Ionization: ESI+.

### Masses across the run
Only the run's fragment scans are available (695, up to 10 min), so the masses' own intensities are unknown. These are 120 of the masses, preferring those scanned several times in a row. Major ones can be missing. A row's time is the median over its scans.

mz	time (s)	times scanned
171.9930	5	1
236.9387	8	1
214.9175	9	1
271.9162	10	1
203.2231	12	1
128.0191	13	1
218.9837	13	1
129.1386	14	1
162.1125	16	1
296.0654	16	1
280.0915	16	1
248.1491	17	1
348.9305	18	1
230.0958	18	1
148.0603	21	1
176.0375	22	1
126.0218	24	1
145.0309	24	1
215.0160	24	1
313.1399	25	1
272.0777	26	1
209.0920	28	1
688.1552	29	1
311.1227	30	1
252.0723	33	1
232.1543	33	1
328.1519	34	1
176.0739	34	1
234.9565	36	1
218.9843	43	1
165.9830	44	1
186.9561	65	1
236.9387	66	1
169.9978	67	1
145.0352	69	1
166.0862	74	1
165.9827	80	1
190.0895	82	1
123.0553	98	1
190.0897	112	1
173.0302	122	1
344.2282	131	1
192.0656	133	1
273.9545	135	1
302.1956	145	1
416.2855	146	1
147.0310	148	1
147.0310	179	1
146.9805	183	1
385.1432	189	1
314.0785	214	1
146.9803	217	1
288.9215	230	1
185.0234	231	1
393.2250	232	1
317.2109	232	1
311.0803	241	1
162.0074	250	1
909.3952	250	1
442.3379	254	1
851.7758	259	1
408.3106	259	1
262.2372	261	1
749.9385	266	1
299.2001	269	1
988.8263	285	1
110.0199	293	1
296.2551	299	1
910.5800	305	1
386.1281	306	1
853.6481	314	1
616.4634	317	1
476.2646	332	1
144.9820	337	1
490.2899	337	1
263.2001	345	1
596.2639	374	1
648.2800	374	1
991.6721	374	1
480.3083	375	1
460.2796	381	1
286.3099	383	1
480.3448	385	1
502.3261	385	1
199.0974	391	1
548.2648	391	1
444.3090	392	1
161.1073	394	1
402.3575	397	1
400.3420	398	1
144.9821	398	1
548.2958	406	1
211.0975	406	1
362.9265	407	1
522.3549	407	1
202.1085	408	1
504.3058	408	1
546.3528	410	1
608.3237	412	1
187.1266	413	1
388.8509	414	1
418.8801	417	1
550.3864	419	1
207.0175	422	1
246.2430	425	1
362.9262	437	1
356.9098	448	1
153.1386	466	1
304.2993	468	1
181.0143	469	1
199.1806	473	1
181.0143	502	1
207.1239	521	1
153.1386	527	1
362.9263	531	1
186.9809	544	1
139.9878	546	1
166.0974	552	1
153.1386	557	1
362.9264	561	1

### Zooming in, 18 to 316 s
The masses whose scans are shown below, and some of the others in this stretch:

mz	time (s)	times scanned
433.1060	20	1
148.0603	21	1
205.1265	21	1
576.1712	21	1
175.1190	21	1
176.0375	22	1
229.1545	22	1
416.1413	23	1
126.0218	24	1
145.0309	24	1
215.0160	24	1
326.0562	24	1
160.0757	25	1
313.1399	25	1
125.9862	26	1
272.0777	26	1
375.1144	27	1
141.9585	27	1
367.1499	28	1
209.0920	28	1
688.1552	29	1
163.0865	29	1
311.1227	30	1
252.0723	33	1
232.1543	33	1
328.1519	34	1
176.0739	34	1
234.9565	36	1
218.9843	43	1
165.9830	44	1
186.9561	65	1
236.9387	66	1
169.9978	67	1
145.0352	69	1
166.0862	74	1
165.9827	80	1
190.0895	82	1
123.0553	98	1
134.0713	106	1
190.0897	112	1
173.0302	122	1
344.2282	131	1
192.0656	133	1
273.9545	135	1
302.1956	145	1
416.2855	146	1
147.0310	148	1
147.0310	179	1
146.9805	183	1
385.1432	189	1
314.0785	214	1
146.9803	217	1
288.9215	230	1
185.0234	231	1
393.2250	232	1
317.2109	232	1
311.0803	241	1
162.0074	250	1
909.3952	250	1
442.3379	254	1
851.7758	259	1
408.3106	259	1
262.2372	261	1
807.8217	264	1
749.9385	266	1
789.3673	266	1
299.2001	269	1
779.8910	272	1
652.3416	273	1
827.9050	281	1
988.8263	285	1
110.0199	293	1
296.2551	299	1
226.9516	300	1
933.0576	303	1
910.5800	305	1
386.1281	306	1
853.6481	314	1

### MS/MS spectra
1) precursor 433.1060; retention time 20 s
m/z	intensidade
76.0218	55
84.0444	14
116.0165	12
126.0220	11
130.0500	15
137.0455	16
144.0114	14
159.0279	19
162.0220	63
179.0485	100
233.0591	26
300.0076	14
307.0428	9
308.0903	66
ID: Small ions: 137.0455 C5H5N4O+, 130.0500 C5H8NO3+, 84.0444 C4H6NO+. Formula: undetermined. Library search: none.

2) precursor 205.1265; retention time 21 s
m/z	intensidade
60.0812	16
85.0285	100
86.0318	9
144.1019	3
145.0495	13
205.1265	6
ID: Composition C9H18NO4+; not identified further. Estimated probability 0.98. Class: Carboxylic acids and derivatives. The selected precursor is its M+1 isotope peak.

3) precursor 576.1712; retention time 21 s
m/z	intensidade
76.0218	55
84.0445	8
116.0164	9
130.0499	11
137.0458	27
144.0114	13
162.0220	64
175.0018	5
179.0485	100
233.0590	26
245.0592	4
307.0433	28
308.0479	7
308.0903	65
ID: Small ions: 137.0458 C5H5N4O+, 130.0499 C5H8NO3+, 84.0445 C4H6NO+. Formula: undetermined. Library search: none.

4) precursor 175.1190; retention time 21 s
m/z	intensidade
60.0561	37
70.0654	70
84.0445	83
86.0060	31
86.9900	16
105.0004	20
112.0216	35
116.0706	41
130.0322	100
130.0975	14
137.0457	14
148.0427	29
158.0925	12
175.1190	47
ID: Composition C6H15N4O2+; not identified further.

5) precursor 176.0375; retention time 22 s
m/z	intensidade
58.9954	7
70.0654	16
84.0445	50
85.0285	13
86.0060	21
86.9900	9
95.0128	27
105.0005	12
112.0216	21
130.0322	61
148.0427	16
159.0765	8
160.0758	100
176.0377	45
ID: Composition C6H10NO3S+; not identified further. Estimated probability 0.93.
Peak formulas, by exact mass:
58.9954 C2H3S+
70.0654 C4H8N+
84.0445 C4H6NO+ (loss of C2H4O2S)
85.0285 C4H5O2+ (loss of C2H5NOS)
86.0060 C3H4NS+ (loss of C3H6O3)
86.9900 C3H3OS+ (loss of C3H7NO2)
95.0128 C5H3O2+
105.0005 C3H5O2S+ (loss of C3H5NO)
112.0216 C5H6NS+ (loss of CH2O2 + H2O)
130.0322 C5H8NOS+ (loss of CH2O2)
148.0427 C5H10NO2S+ (loss of CO)
176.0377 C6H10NO3S+ precursor

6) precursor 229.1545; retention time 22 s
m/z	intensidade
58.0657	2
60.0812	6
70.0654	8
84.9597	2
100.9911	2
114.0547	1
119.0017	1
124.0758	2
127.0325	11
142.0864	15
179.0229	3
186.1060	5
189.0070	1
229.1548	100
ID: Composition C11H21N2O3+; not identified further. This scan alone may not settle the call. Estimated probability 0.97.
Peak formulas, by exact mass:
58.0657 C3H8N+
60.0812 C3H10N+
70.0654 C4H8N+
114.0547 C5H8NO2+
124.0758 C7H10NO+
142.0864 C7H12NO2+ (loss of C4H9NO)
229.1548 C11H21N2O3+ precursor

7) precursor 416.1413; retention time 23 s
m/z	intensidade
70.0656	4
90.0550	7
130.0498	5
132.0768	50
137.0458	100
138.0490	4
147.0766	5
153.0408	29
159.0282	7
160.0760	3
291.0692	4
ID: Small ions: 147.0766 C5H11N2O3+, 137.0458 C5H5N4O+, 90.0550 C3H8NO2+. Tentative formulas, best first: C15H22N5O9+ 0.46. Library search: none.

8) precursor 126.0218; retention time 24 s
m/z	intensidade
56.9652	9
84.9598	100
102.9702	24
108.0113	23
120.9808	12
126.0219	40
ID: [M+H]+ of C2H7NO3S: Taurine, NCCS(=O)(=O)O. Much of the strong signal is not assigned to this ion.

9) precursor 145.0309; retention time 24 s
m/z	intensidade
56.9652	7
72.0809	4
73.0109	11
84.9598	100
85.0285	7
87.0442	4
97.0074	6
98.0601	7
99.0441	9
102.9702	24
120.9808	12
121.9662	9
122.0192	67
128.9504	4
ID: Small ions: 99.0441 C5H7O2+, 98.0601 C5H8NO+, 85.0285 C4H5O2+. Formula: undetermined. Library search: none.

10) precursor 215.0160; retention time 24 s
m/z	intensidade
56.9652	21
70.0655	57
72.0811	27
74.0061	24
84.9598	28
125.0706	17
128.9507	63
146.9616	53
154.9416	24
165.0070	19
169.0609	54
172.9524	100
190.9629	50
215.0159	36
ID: Formula: undetermined. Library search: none.

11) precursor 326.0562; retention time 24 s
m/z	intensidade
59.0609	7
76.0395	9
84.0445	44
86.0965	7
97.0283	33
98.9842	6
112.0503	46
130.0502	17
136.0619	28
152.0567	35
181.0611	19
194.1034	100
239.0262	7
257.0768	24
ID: Small ions: 136.0619 C5H6N5+, 130.0502 C5H8NO3+, 112.0503 C4H6N3O+, 97.0283 C5H5O2+, 86.0965 C5H12N+, 84.0445 C4H6NO+, 76.0395 C2H6NO2+, 59.0609 C2H7N2+. Formula: undetermined. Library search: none.

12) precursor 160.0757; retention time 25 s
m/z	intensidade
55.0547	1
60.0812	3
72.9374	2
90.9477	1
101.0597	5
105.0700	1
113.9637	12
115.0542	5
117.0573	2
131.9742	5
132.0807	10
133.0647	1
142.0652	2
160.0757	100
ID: Composition C10H10NO+; not identified further.

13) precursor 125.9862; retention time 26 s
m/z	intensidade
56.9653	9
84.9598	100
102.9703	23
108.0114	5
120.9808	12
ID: Reads as calcium adduct ion (CaC3H4NO2+). Estimated probability 0.65.

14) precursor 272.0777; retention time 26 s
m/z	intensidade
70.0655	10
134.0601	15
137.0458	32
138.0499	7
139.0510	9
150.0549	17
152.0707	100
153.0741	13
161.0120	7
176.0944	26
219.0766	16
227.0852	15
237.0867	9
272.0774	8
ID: Small ions: 152.0707 C8H10NO2+, 137.0458 C5H5N4O+, 70.0655 C4H8N+. Tentative formulas, best first: C12H10N5O3+ 0.19. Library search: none.

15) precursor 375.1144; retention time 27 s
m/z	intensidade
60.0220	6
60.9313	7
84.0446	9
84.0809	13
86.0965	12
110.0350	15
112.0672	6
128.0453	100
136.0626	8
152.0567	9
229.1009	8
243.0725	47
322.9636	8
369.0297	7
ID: Tentatively Nc1c(C(=O)NC(CC(=O)O)C(=O)O)ncn1C1OC(CO)C(O)C1O (C13H18N4O9, [M+H]+). Estimated probability 0.60.
Peak formulas, by exact mass:
84.0446 C4H6NO+
84.0809 C5H10N+
86.0965 C5H12N+
110.0350 C4H4N3O+
128.0453 C4H6N3O2+
243.0725 C8H11N4O5+
Ranked candidates for C13H18N4O9 [M+H]+:
Nc1c(C(=O)NC(CC(=O)O)C(=O)O)ncn1C1OC(CO)C(O)C1O, p=0.60
something else, p=0.40

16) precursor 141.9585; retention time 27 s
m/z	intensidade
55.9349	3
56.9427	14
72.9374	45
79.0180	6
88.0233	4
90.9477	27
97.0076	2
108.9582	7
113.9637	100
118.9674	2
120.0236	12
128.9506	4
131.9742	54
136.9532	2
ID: Reads as inorganic or metal-containing ion. Estimated probability 0.80.

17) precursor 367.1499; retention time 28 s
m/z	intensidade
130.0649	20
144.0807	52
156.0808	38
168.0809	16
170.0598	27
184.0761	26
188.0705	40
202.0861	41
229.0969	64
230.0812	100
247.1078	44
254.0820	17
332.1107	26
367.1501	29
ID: Likely 1-beta-D-Glucopyranosyl-L-tryptophan, NC(Cc1cn(C2OC(CO)C(O)C(O)C2O)c2ccccc12)C(=O)O or a close isomer (C17H22N2O7, [M+H]+). Estimated probability 0.75.
Peak formulas, by exact mass:
130.0649 C9H8N+
144.0807 C10H10N+
156.0808 C11H10N+
168.0809 C12H10N+
170.0598 C11H8NO+
184.0761 C12H10NO+
188.0705 C11H10NO2+
202.0861 C12H12NO2+
229.0969 C13H13N2O2+
230.0812 C13H12NO3+
247.1078 C13H15N2O3+
254.0820 C15H12NO3+
367.1501 C17H23N2O7+ precursor

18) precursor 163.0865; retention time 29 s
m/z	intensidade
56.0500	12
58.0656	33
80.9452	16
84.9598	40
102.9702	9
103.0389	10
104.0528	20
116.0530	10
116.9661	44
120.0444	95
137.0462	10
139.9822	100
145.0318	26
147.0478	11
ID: Best ion formula, uncertain: C9H11N2O+. Much of the strong signal is not assigned to this ion.

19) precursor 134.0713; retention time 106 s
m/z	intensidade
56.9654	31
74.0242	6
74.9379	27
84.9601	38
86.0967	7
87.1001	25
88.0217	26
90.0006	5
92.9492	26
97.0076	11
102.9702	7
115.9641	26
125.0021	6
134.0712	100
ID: Formula: undetermined. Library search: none.

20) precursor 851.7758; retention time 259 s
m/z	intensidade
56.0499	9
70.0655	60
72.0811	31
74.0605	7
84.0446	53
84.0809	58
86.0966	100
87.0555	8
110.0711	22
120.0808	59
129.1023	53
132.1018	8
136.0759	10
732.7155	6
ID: Small ions: 136.0759 C8H10NO+, 132.1018 C6H14NO2+, 129.1023 C6H13N2O+, 120.0808 C8H10N+, 110.0711 C5H8N3+, 87.0555 C3H7N2O+, 86.0966 C5H12N+, 84.0809 C5H10N+, 84.0446 C4H6NO+, 74.0605 C3H8NO+, 72.0811 C4H10N+, 70.0655 C4H8N+, 56.0499 C3H6N+. Formula: undetermined. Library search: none.

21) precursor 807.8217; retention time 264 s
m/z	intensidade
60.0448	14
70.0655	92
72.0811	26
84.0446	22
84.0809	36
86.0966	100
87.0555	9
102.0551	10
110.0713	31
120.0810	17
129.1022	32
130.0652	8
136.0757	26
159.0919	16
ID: Small ions: 159.0919 C10H11N2+, 136.0757 C8H10NO+, 130.0652 C9H8N+, 129.1022 C6H13N2O+, 120.0810 C8H10N+, 110.0713 C5H8N3+, 102.0551 C4H8NO2+, 87.0555 C3H7N2O+, 86.0966 C5H12N+, 84.0809 C5H10N+, 84.0446 C4H6NO+, 72.0811 C4H10N+, 70.0655 C4H8N+, 60.0448 C2H6NO+. Formula: undetermined. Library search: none.

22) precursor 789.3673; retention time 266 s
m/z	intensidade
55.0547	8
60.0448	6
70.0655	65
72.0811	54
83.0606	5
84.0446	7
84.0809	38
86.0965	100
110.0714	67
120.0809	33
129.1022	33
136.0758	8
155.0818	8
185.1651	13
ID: Small ions: 155.0818 C7H11N2O2+, 136.0758 C8H10NO+, 129.1022 C6H13N2O+, 120.0809 C8H10N+, 110.0714 C5H8N3+, 86.0965 C5H12N+, 84.0809 C5H10N+, 84.0446 C4H6NO+, 83.0606 C4H7N2+, 72.0811 C4H10N+, 70.0655 C4H8N+, 60.0448 C2H6NO+, 55.0547 C4H7+. Formula: undetermined. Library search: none.

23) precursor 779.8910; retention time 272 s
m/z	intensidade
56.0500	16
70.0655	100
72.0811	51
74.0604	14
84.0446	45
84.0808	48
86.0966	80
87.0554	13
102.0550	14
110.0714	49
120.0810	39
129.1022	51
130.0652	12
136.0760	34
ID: Small ions: 136.0760 C8H10NO+, 130.0652 C9H8N+, 129.1022 C6H13N2O+, 120.0810 C8H10N+, 110.0714 C5H8N3+, 102.0550 C4H8NO2+, 87.0554 C3H7N2O+, 86.0966 C5H12N+, 84.0808 C5H10N+, 84.0446 C4H6NO+, 74.0604 C3H8NO+, 72.0811 C4H10N+, 70.0655 C4H8N+, 56.0500 C3H6N+. Formula: undetermined. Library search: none.

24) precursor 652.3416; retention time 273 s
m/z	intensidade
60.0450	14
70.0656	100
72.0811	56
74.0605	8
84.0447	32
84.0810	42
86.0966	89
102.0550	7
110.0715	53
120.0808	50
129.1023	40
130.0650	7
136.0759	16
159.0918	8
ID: Small ions: 159.0918 C10H11N2+, 136.0759 C8H10NO+, 130.0650 C9H8N+, 129.1023 C6H13N2O+, 120.0808 C8H10N+, 110.0715 C5H8N3+, 102.0550 C4H8NO2+, 86.0966 C5H12N+, 84.0810 C5H10N+, 84.0447 C4H6NO+, 74.0605 C3H8NO+, 72.0811 C4H10N+, 70.0656 C4H8N+. Formula: undetermined. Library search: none.

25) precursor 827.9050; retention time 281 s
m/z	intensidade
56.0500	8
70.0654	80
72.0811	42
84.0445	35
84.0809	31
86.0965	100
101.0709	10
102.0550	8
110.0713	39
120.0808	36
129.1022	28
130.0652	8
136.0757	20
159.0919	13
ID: Small ions: 159.0919 C10H11N2+, 136.0757 C8H10NO+, 130.0652 C9H8N+, 129.1022 C6H13N2O+, 120.0808 C8H10N+, 110.0713 C5H8N3+, 102.0550 C4H8NO2+, 101.0709 C4H9N2O+, 86.0965 C5H12N+, 84.0809 C5H10N+, 84.0445 C4H6NO+, 72.0811 C4H10N+, 70.0654 C4H8N+, 56.0500 C3H6N+. Formula: undetermined. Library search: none.

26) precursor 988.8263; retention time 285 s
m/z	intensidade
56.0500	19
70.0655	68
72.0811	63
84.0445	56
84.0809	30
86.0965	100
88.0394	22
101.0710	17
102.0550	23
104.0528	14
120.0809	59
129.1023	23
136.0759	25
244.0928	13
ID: Small ions: 136.0759 C8H10NO+, 129.1023 C6H13N2O+, 120.0809 C8H10N+, 102.0550 C4H8NO2+, 101.0710 C4H9N2O+, 88.0394 C3H6NO2+, 86.0965 C5H12N+, 84.0809 C5H10N+, 84.0445 C4H6NO+, 72.0811 C4H10N+, 70.0655 C4H8N+, 56.0500 C3H6N+. Formula: undetermined. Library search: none.

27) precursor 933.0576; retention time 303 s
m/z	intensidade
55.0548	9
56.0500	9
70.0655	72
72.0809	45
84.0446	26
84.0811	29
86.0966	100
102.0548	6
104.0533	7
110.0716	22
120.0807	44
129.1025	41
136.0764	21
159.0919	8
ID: Small ions: 159.0919 C10H11N2+, 129.1025 C6H13N2O+, 120.0807 C8H10N+, 110.0716 C5H8N3+, 102.0548 C4H8NO2+, 86.0966 C5H12N+, 84.0811 C5H10N+, 84.0446 C4H6NO+, 72.0809 C4H10N+, 70.0655 C4H8N+, 56.0500 C3H6N+, 55.0548 C4H7+. Formula: undetermined. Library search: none.

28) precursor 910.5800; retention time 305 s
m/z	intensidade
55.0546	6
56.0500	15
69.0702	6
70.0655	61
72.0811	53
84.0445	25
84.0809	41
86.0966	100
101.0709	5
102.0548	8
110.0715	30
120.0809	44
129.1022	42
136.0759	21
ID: Small ions: 136.0759 C8H10NO+, 129.1022 C6H13N2O+, 120.0809 C8H10N+, 110.0715 C5H8N3+, 102.0548 C4H8NO2+, 86.0966 C5H12N+, 84.0809 C5H10N+, 84.0445 C4H6NO+, 72.0811 C4H10N+, 70.0655 C4H8N+, 69.0702 C5H9+, 56.0500 C3H6N+, 55.0546 C4H7+. Formula: undetermined. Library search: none.

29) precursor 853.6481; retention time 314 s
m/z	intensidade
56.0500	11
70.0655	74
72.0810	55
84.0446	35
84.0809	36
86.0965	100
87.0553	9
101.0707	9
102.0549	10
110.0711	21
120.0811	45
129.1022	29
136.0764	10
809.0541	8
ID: Small ions: 129.1022 C6H13N2O+, 120.0811 C8H10N+, 110.0711 C5H8N3+, 102.0549 C4H8NO2+, 101.0707 C4H9N2O+, 87.0553 C3H7N2O+, 86.0965 C5H12N+, 84.0809 C5H10N+, 84.0446 C4H6NO+, 72.0810 C4H10N+, 70.0655 C4H8N+, 56.0500 C3H6N+. Formula: undetermined. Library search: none.

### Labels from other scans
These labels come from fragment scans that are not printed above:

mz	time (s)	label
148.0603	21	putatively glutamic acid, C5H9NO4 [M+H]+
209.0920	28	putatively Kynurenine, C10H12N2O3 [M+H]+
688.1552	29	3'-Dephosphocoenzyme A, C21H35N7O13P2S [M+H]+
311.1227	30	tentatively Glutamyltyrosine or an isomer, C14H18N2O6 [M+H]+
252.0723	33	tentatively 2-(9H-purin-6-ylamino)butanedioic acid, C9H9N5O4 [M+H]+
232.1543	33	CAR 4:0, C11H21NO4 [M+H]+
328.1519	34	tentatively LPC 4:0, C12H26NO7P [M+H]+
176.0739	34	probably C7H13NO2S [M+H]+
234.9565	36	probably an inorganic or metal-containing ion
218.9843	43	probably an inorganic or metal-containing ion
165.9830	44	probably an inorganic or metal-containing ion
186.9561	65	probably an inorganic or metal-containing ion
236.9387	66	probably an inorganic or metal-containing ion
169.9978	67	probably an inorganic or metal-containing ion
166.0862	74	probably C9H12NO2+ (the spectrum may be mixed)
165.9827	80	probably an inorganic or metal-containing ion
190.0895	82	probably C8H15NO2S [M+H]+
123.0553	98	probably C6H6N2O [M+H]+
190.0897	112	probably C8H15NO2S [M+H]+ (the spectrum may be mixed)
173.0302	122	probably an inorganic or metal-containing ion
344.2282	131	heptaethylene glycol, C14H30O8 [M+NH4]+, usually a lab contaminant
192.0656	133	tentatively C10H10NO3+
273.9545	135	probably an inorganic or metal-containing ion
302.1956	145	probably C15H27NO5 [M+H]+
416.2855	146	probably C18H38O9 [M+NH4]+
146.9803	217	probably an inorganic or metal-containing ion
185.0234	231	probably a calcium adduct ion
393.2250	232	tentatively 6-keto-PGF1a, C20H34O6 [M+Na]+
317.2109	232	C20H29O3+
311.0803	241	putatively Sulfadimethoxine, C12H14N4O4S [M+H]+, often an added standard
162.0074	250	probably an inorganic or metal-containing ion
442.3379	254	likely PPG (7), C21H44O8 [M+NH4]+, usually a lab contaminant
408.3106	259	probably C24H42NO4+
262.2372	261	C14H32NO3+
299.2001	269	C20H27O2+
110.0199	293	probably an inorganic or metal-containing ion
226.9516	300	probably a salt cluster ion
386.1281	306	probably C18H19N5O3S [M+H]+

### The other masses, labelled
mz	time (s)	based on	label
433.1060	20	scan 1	not assigned
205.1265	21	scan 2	perhaps an isotope peak of C9H18NO4+
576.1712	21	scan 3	not assigned
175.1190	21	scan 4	probably C6H15N4O2+
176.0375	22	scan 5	C6H10NO3S+
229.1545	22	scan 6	probably C11H21N2O3+
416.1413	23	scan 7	not assigned
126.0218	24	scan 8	likely Taurine, C2H7NO3S [M+H]+ (the spectrum may be mixed)
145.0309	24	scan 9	not assigned
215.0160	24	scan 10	not assigned
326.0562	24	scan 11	not assigned
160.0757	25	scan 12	probably C10H10NO+
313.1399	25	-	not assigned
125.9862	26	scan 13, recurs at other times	probably a calcium adduct ion (perhaps background, or a peak's tail)
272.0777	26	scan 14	not assigned
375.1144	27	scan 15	tentatively Nc1c(C(=O)NC(CC(=O)O)C(=O)O)ncn1C1OC(CO)C(O)C1O, C13H18N4O9 [M+H]+
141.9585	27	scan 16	probably an inorganic or metal-containing ion
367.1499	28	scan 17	likely 1-beta-D-Glucopyranosyl-L-tryptophan or an isomer, C17H22N2O7 [M+H]+
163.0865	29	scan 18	tentatively C9H11N2O+ (the spectrum may be mixed)
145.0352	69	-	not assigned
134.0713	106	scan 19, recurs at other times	not assigned (perhaps background, or a peak's tail)
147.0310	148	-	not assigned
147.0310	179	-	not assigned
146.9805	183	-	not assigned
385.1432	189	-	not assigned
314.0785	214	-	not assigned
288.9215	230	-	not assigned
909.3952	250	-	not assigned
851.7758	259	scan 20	not assigned
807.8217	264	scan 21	not assigned
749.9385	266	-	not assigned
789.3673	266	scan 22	not assigned
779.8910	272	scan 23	not assigned
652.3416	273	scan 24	not assigned
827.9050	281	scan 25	not assigned
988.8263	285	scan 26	not assigned
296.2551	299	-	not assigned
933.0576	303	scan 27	not assigned
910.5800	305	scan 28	not assigned
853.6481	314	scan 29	not assigned